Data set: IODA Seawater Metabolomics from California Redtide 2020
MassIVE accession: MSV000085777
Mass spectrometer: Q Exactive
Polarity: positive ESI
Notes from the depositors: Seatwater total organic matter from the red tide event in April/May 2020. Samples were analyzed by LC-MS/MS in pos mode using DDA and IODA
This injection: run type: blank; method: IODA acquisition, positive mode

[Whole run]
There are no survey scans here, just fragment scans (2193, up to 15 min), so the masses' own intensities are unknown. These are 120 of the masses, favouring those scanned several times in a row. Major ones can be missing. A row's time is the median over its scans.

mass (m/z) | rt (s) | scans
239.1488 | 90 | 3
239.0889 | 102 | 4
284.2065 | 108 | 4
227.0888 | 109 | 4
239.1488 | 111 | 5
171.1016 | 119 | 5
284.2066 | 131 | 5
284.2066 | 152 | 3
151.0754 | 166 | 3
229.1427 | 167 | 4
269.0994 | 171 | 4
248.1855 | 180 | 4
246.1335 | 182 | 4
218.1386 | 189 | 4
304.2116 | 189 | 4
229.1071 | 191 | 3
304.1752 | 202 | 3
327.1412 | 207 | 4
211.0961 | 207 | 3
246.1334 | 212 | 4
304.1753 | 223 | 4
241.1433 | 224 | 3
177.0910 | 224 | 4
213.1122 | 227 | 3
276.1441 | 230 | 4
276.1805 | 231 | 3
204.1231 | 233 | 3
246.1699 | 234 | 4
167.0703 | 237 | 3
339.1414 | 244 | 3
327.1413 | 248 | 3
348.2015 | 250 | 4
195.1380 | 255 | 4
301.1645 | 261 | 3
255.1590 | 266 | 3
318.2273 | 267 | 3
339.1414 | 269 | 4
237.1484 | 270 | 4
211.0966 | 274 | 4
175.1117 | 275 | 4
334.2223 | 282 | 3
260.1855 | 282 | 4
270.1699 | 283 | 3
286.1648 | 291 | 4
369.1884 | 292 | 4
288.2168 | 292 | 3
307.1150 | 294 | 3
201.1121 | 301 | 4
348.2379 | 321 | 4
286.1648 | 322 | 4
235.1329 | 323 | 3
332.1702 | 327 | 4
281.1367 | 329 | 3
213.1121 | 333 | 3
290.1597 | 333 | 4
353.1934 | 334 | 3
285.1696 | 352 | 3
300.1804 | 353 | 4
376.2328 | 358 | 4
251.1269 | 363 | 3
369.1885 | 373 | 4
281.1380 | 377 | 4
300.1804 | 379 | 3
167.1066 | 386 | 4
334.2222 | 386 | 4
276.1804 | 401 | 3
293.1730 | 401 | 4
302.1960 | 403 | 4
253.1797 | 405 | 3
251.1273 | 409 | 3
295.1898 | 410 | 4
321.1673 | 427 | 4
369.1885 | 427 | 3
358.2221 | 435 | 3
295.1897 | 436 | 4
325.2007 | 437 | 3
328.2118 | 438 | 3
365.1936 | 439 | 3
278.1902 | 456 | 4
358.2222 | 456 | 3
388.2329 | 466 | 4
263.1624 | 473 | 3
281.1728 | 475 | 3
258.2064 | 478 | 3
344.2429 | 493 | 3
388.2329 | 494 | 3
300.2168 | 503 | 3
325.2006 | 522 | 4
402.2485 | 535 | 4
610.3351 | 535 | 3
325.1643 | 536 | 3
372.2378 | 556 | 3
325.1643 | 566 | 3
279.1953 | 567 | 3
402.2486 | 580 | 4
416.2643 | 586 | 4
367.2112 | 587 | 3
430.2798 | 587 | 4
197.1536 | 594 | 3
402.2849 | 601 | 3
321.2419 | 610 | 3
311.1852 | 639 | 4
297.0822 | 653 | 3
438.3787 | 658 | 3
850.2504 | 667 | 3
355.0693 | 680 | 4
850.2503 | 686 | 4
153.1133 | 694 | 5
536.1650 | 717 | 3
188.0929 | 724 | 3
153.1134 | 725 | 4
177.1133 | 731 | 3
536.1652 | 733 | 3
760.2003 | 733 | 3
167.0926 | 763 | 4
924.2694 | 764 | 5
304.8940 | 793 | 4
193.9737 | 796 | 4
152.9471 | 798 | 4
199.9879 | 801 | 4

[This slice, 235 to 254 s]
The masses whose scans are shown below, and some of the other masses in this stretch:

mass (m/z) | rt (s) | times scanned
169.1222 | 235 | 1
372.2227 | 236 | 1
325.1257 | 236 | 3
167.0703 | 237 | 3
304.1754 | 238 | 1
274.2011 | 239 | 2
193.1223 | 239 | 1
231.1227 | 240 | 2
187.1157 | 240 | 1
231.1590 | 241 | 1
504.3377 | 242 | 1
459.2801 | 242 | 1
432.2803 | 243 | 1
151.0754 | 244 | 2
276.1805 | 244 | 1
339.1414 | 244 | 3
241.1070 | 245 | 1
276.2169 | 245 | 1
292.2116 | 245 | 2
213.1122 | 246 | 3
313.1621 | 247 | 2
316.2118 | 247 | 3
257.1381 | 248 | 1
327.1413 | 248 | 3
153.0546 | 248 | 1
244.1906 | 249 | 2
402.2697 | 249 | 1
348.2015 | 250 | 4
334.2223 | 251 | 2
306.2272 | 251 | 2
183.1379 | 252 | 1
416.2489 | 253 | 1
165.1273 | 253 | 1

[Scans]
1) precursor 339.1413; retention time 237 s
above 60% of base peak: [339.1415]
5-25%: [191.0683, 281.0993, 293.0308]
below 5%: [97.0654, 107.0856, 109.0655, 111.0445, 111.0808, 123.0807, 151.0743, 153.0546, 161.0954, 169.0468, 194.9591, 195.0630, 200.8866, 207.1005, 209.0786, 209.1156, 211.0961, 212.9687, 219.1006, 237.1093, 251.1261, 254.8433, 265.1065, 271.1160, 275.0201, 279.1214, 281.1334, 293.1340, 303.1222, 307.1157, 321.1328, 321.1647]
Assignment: Likely formula C15H24O7 ([M+Na]+, ion C15H24NaO7+).
Peak assignments: 97.0654 C6H9O+ | 107.0856 C8H11+ | 109.0655 C7H9O+ | 111.0445 C6H7O2+ | 111.0808 C7H11O+ | 151.0743 C7H12NaO2+ | 153.0546 C8H9O3+ | 169.0468 C6H10NaO4+ | 191.0683 C9H12NaO3+ | 195.0630 C8H12NaO4+ | 207.1005 C10H16NaO3+ | 209.0786 C9H14NaO4+ | 209.1156 C10H18NaO3+ | 219.1006 C11H16NaO3+ | 237.1093 C11H18NaO4+ | 251.1261 C12H20NaO4+ (C3H4O3 lost) | 271.1160 C11H20NaO6+ (C4H4O lost) | 279.1214 C13H20NaO5+ (C2H4O2 lost) | 281.0993 C12H18NaO6+ (C3H6O lost) | 307.1157 C14H20NaO6+ (CH4O lost) | 321.1328 C15H22NaO6+ (H2O lost) | 339.1415 C15H24NaO7+ precursor

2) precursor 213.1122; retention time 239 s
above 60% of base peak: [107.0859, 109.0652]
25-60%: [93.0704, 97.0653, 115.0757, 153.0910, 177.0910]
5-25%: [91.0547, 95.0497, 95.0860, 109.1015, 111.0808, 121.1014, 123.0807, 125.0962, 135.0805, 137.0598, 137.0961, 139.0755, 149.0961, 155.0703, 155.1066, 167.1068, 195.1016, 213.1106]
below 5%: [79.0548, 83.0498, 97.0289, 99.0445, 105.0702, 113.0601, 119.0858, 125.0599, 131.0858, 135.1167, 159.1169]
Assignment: Composition C11H17O4+; not identified further.
Peak assignments: 83.0498 C5H7O+ | 91.0547 C7H7+ | 93.0704 C7H9+ | 95.0497 C6H7O+ | 95.0860 C7H11+ | 97.0653 C6H9O+ | 107.0859 C8H11+ | 109.0652 C7H9O+ | 109.1015 C8H13+ | 111.0808 C7H11O+ | 113.0601 C6H9O2+ | 115.0757 C6H11O2+ (C5H6O2 lost) | 125.0599 C7H9O2+ (C4H8O2 lost) | 125.0962 C8H13O+ (C3H4O3 lost) | 135.0805 C9H11O+ (C2H6O3 lost) | 137.0598 C8H9O2+ (C3H8O2 lost) | 139.0755 C8H11O2+ (C3H6O2 lost) | 149.0961 C10H13O+ (CH2O2 + H2O lost) | 153.0910 C9H13O2+ (C2H4O2 lost) | 155.0703 C8H11O3+ (C3H6O lost) | 155.1066 C9H15O2+ (C2H2O2 lost) | 167.1068 C10H15O2+ (CH2O2 lost) | 177.0910 C11H13O2+ (2 H2O lost) | 195.1016 C11H15O3+ (H2O lost) | 213.1106 C11H17O4+ precursor

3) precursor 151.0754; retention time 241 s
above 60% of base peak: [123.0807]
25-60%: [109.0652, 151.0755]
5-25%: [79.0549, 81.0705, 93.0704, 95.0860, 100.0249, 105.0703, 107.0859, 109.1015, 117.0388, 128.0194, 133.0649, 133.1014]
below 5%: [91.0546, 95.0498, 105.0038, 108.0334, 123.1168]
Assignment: Composition C9H11O2+; not identified further.
Peak assignments: 79.0549 C6H7+ (C3H4O2 lost) | 81.0705 C6H9+ (C3H2O2 lost) | 91.0546 C7H7+ (C2H4O2 lost) | 93.0704 C7H9+ (C2H2O2 lost) | 95.0860 C7H11+ (C2O2 lost) | 105.0703 C8H9+ (CH2O2 lost) | 107.0859 C8H11+ (CO2 lost) | 109.0652 C7H9O+ (C2H2O lost) | 133.0649 C9H9O+ (H2O lost) | 151.0755 C9H11O2+ precursor

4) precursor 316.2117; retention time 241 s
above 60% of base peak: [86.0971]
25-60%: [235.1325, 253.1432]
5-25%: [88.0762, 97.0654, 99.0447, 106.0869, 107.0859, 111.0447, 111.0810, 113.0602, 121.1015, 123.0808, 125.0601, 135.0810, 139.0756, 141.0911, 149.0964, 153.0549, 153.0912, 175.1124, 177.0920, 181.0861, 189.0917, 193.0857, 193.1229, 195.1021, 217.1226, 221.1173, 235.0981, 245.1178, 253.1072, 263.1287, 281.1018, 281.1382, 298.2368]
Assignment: Tentative composition C16H30NO5+.
Peak assignments: 97.0654 C6H9O+ | 99.0447 C5H7O2+ | 107.0859 C8H11+ | 111.0447 C6H7O2+ | 111.0810 C7H11O+ | 113.0602 C6H9O2+ | 125.0601 C7H9O2+ | 135.0810 C9H11O+ | 139.0756 C8H11O2+ | 141.0911 C8H13O2+ | 149.0964 C10H13O+ | 153.0549 C8H9O3+ | 153.0912 C9H13O2+ | 217.1226 C14H17O2+ | 221.1173 C13H17O3+ | 235.1325 C14H19O3+ | 253.1432 C14H21O4+

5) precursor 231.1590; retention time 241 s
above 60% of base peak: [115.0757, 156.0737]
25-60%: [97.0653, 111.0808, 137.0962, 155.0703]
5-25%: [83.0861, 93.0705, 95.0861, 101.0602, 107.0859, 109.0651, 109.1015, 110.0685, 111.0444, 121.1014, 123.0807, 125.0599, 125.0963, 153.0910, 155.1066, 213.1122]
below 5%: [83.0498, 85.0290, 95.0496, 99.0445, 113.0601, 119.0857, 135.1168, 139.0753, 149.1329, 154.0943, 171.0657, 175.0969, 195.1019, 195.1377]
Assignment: Likely formula C12H22O4 ([M+H]+, ion C12H23O4+).
Peak assignments: 83.0861 C6H11+ | 93.0705 C7H9+ | 95.0861 C7H11+ | 97.0653 C6H9O+ | 99.0445 C5H7O2+ | 101.0602 C5H9O2+ | 107.0859 C8H11+ | 109.0651 C7H9O+ | 109.1015 C8H13+ | 111.0444 C6H7O2+ | 111.0808 C7H11O+ | 115.0757 C6H11O2+ | 125.0599 C7H9O2+ | 125.0963 C8H13O+ | 153.0910 C9H13O2+ | 155.1066 C9H15O2+ (C3H8O2 lost) | 175.0969 C8H15O4+ (C4H8 lost)

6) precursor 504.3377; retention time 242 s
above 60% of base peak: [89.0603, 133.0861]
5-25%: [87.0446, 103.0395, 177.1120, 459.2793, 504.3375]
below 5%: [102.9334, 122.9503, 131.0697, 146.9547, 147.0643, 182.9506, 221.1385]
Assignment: Tentatively CCOCCOCCOCCOCCOCCOCCOCCOCCOCCOCCO (C22H46O11, [M+NH4]+).
Structure candidates for C22H46O11 [M+NH4]+, most likely first: 0.63 CCOCCOCCOCCOCCOCCOCCOCCOCCOCCOCCO | 0.03 OCCOCCOCCOCCOCCCCOCCOCCOCCOCCOCCO | 0.34 not listed
Peak assignments: 87.0446 C4H7O2+ | 89.0603 C4H9O2+ | 103.0395 C4H7O3+ | 133.0861 C6H13O3+ | 177.1120 C8H17O4+ | 459.2793 C20H43O11+ (C2H7N lost) | 504.3375 C22H50NO11+ precursor

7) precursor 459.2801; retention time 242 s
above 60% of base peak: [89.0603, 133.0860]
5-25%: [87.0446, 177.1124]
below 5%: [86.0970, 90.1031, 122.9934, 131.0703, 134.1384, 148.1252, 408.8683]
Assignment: [M+H]+ of C20H42O11: decaethylene glycol, OCCOCCOCCOCCOCCOCCOCCOCCOCCOCCO. Class: Organooxygen compounds.
Structure candidates for C20H42O11 [M+H]+, most likely first: 0.91 decaethylene glycol, OCCOCCOCCOCCOCCOCCOCCOCCOCCOCCO | 0.09 not listed
Peak assignments: 87.0446 C4H7O2+ | 89.0603 C4H9O2+ (*CCOCCO) | 131.0703 C6H11O3+ | 133.0860 C6H13O3+ (*CCOCCOCCO) | 177.1124 C8H17O4+ (*CCOCCOCCOCCO)

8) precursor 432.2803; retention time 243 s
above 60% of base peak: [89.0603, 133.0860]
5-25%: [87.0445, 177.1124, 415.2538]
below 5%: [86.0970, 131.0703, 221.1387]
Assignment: Likely Nonaethylene glycol, OCCOCCOCCOCCOCCOCCOCCOCCOCCO (C18H38O10, [M+NH4]+). Class: Organooxygen compounds.
Structure candidates for C18H38O10 [M+NH4]+, most likely first: 0.87 Nonaethylene glycol, OCCOCCOCCOCCOCCOCCOCCOCCOCCO | 0.13 not listed
Peak assignments: 87.0445 C4H7O2+ | 89.0603 C4H9O2+ (*CCOCCO) | 133.0860 C6H13O3+ (*CCOCCOCCO) | 177.1124 C8H17O4+ (*CCOCCOCCOCCO) | 415.2538 C18H39O10+ (NH3 lost)

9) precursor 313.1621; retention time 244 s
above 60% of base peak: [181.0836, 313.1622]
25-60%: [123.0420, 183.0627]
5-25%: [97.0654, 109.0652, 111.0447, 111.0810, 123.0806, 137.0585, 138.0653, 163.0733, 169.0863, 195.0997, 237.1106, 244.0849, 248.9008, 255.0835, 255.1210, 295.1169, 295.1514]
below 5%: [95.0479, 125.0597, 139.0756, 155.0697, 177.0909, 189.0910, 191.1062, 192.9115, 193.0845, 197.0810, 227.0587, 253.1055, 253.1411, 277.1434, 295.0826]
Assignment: Likely formula C14H26O6 ([M+Na]+, ion C14H26NaO6+).
Peak assignments: 97.0654 C6H9O+ | 109.0652 C7H9O+ | 111.0447 C6H7O2+ | 111.0810 C7H11O+ | 123.0420 C5H8NaO2+ | 137.0585 C6H10NaO2+ | 163.0733 C8H12NaO2+ | 169.0863 C9H13O3+ | 177.0909 C11H13O2+ | 181.0836 C8H14NaO3+ | 183.0627 C7H12NaO4+ | 191.1062 C12H15O2+ | 193.0845 C9H14NaO3+ | 195.0997 C9H16NaO3+ | 237.1106 C11H18NaO4+ (C3H8O2 lost) | 253.1411 C12H22NaO4+ (C2H4O2 lost) | 255.0835 C10H16NaO6+ (C4H10 lost) | 255.1210 C11H20NaO5+ (C3H6O lost) | 295.1514 C14H24NaO5+ (H2O lost) | 313.1622 C14H26NaO6+ precursor

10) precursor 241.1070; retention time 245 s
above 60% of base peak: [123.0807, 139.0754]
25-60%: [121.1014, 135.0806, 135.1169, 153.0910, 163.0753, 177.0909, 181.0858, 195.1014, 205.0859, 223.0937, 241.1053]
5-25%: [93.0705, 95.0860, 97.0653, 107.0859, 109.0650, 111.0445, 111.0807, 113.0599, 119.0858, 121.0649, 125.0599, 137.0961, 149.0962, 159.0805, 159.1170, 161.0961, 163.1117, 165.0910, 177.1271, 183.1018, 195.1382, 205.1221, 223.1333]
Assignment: Composition C12H17O5+; not identified further.
Peak assignments: 93.0705 C7H9+ | 95.0860 C7H11+ | 97.0653 C6H9O+ | 107.0859 C8H11+ | 109.0650 C7H9O+ | 111.0445 C6H7O2+ | 111.0807 C7H11O+ | 113.0599 C6H9O2+ | 119.0858 C9H11+ | 121.0649 C8H9O+ | 125.0599 C7H9O2+ | 135.0806 C9H11O+ | 135.1169 C10H15+ | 139.0754 C8H11O2+ | 149.0962 C10H13O+ (C2H4O4 lost) | 153.0910 C9H13O2+ (C3H4O3 lost) | 159.0805 C11H11O+ | 161.0961 C11H13O+ (CH4O4 lost) | 163.0753 C10H11O2+ (C2H6O3 lost) | 163.1117 C11H15O+ (CH2O4 lost) | 165.0910 C10H13O2+ (C2H4O3 lost) | 177.0909 C11H13O2+ (CH2O2 + H2O lost) | 181.0858 C10H13O3+ (C2H4O2 lost) | 183.1018 C10H15O3+ (C2H2O2 lost) | 195.1014 C11H15O3+ (CH2O2 lost) | 205.0859 C12H13O3+ (2 H2O lost) | 241.1053 C12H17O5+ precursor

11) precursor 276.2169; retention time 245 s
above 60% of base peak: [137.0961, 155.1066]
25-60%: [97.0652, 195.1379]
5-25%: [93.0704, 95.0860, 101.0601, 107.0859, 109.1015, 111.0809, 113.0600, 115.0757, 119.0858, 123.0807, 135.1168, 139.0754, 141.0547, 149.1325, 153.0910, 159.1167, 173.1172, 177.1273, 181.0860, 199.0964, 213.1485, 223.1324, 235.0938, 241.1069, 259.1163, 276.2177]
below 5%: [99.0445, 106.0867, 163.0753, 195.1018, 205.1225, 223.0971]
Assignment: Candidate ion formulas, none certain: C14H30NO4+, score 0.28.

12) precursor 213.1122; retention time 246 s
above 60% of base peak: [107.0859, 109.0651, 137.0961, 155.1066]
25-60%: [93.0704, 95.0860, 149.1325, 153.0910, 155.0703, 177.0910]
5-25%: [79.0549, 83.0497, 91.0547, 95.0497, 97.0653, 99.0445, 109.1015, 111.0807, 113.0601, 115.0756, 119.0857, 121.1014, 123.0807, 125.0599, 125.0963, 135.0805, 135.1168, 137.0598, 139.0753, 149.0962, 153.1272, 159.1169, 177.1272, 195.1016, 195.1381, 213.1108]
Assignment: Composition C11H17O4+; not identified further.
Peak assignments: 79.0549 C6H7+ | 83.0497 C5H7O+ | 91.0547 C7H7+ | 93.0704 C7H9+ | 95.0497 C6H7O+ | 95.0860 C7H11+ | 97.0653 C6H9O+ | 99.0445 C5H7O2+ | 107.0859 C8H11+ | 109.0651 C7H9O+ | 109.1015 C8H13+ | 111.0807 C7H11O+ | 113.0601 C6H9O2+ | 115.0756 C6H11O2+ (C5H6O2 lost) | 119.0857 C9H11+ (C2H6O4 lost) | 125.0599 C7H9O2+ (C4H8O2 lost) | 125.0963 C8H13O+ (C3H4O3 lost) | 135.0805 C9H11O+ (C2H6O3 lost) | 135.1168 C10H15+ (CH2O4 lost) | 137.0598 C8H9O2+ (C3H8O2 lost) | 139.0753 C8H11O2+ (C3H6O2 lost) | 149.0962 C10H13O+ (CH2O2 + H2O lost) | 153.0910 C9H13O2+ (C2H4O2 lost) | 155.0703 C8H11O3+ (C3H6O lost) | 155.1066 C9H15O2+ (C2H2O2 lost) | 177.0910 C11H13O2+ (2 H2O lost) | 195.1016 C11H15O3+ (H2O lost) | 213.1108 C11H17O4+ precursor

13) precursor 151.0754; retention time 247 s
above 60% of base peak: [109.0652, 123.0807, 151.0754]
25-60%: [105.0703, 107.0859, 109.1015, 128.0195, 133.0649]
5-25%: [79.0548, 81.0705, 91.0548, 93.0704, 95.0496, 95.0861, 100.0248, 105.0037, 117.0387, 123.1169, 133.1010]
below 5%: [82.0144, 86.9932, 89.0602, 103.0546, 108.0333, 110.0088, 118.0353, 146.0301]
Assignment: Composition C9H11O2+; not identified further.
Peak assignments: 79.0548 C6H7+ (C3H4O2 lost) | 81.0705 C6H9+ (C3H2O2 lost) | 91.0548 C7H7+ (C2H4O2 lost) | 93.0704 C7H9+ (C2H2O2 lost) | 95.0496 C6H7O+ (C3H4O lost) | 95.0861 C7H11+ (C2O2 lost) | 105.0703 C8H9+ (CH2O2 lost) | 107.0859 C8H11+ (CO2 lost) | 109.0652 C7H9O+ (C2H2O lost) | 133.0649 C9H9O+ (H2O lost) | 151.0754 C9H11O2+ precursor

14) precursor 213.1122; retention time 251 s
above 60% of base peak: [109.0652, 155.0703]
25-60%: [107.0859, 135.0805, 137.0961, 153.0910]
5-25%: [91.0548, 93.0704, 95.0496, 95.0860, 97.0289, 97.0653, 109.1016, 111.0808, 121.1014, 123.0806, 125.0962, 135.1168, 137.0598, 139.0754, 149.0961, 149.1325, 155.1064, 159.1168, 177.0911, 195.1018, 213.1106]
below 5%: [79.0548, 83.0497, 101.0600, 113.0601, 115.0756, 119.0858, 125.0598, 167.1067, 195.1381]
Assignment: Composition C11H17O4+; not identified further.
Peak assignments: 79.0548 C6H7+ | 91.0548 C7H7+ | 93.0704 C7H9+ | 95.0496 C6H7O+ | 95.0860 C7H11+ | 97.0289 C5H5O2+ | 97.0653 C6H9O+ | 107.0859 C8H11+ | 109.0652 C7H9O+ | 109.1016 C8H13+ | 111.0808 C7H11O+ | 113.0601 C6H9O2+ | 115.0756 C6H11O2+ (C5H6O2 lost) | 119.0858 C9H11+ (C2H6O4 lost) | 125.0962 C8H13O+ (C3H4O3 lost) | 135.0805 C9H11O+ (C2H6O3 lost) | 135.1168 C10H15+ (CH2O4 lost) | 137.0598 C8H9O2+ (C3H8O2 lost) | 139.0754 C8H11O2+ (C3H6O2 lost) | 149.0961 C10H13O+ (CH2O2 + H2O lost) | 153.0910 C9H13O2+ (C2H4O2 lost) | 155.0703 C8H11O3+ (C3H6O lost) | 155.1064 C9H15O2+ (C2H2O2 lost) | 167.1067 C10H15O2+ (CH2O2 lost) | 177.0911 C11H13O2+ (2 H2O lost) | 195.1018 C11H15O3+ (H2O lost) | 213.1106 C11H17O4+ precursor

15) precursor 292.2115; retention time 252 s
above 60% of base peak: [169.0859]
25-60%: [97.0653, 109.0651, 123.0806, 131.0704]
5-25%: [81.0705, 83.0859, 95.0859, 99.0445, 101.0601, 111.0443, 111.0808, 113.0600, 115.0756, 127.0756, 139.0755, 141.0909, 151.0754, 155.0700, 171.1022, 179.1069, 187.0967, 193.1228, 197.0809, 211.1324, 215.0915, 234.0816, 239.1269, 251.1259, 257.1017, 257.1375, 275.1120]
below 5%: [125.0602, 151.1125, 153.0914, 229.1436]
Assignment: By mass alone: 95.0859 C7H11+, 83.0859 C6H11+, 81.0705 C6H9+. Candidate ion formulas, none certain: C14H30NO5+, score 0.15.

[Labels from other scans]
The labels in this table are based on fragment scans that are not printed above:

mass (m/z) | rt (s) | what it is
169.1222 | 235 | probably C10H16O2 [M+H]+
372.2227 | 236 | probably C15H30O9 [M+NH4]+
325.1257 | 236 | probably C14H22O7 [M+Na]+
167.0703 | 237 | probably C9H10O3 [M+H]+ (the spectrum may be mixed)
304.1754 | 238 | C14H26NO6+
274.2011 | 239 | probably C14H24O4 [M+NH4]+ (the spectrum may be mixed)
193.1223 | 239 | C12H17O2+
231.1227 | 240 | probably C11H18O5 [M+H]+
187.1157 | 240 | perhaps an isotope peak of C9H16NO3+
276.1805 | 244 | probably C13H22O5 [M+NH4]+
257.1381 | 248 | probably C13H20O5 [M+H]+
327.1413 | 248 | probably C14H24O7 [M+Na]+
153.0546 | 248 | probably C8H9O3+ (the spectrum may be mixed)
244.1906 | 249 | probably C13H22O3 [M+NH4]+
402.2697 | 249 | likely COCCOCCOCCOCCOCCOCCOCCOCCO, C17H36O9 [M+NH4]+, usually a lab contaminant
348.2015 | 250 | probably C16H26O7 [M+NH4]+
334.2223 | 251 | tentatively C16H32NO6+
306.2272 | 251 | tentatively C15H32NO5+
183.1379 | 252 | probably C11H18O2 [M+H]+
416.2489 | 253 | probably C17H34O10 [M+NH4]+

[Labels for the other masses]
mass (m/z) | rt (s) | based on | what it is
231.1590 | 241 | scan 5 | probably C12H22O4 [M+H]+
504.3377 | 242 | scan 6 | tentatively CCOCCOCCOCCOCCOCCOCCOCCOCCOCCOCCO, C22H46O11 [M+NH4]+, usually a lab contaminant
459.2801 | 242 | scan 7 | decaethylene glycol, C20H42O11 [M+H]+, usually a lab contaminant
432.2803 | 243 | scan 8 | likely Nonaethylene glycol, C18H38O10 [M+NH4]+, usually a lab contaminant
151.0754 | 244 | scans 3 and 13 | C9H11O2+
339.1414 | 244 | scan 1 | probably C15H24O7 [M+Na]+
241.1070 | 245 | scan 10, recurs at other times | C12H17O5+ (perhaps background, or a peak's tail)
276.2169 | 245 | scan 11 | unknown
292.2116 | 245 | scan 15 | unknown
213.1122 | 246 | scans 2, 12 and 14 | C11H17O4+
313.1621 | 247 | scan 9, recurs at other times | probably C14H26O6 [M+Na]+ (perhaps background, or a peak's tail)
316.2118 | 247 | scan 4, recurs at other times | tentatively C16H30NO5+ (perhaps background, or a peak's tail)
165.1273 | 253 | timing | probably [M+H-H2O]+ of the molecule that gives 183.1379 (C11H18O2)

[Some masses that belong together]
- At 252 s, 2 masses probably come from one molecule, C11H18O2: 183.1379 [M+H]+ and 165.1273 [M+H-H2O]+.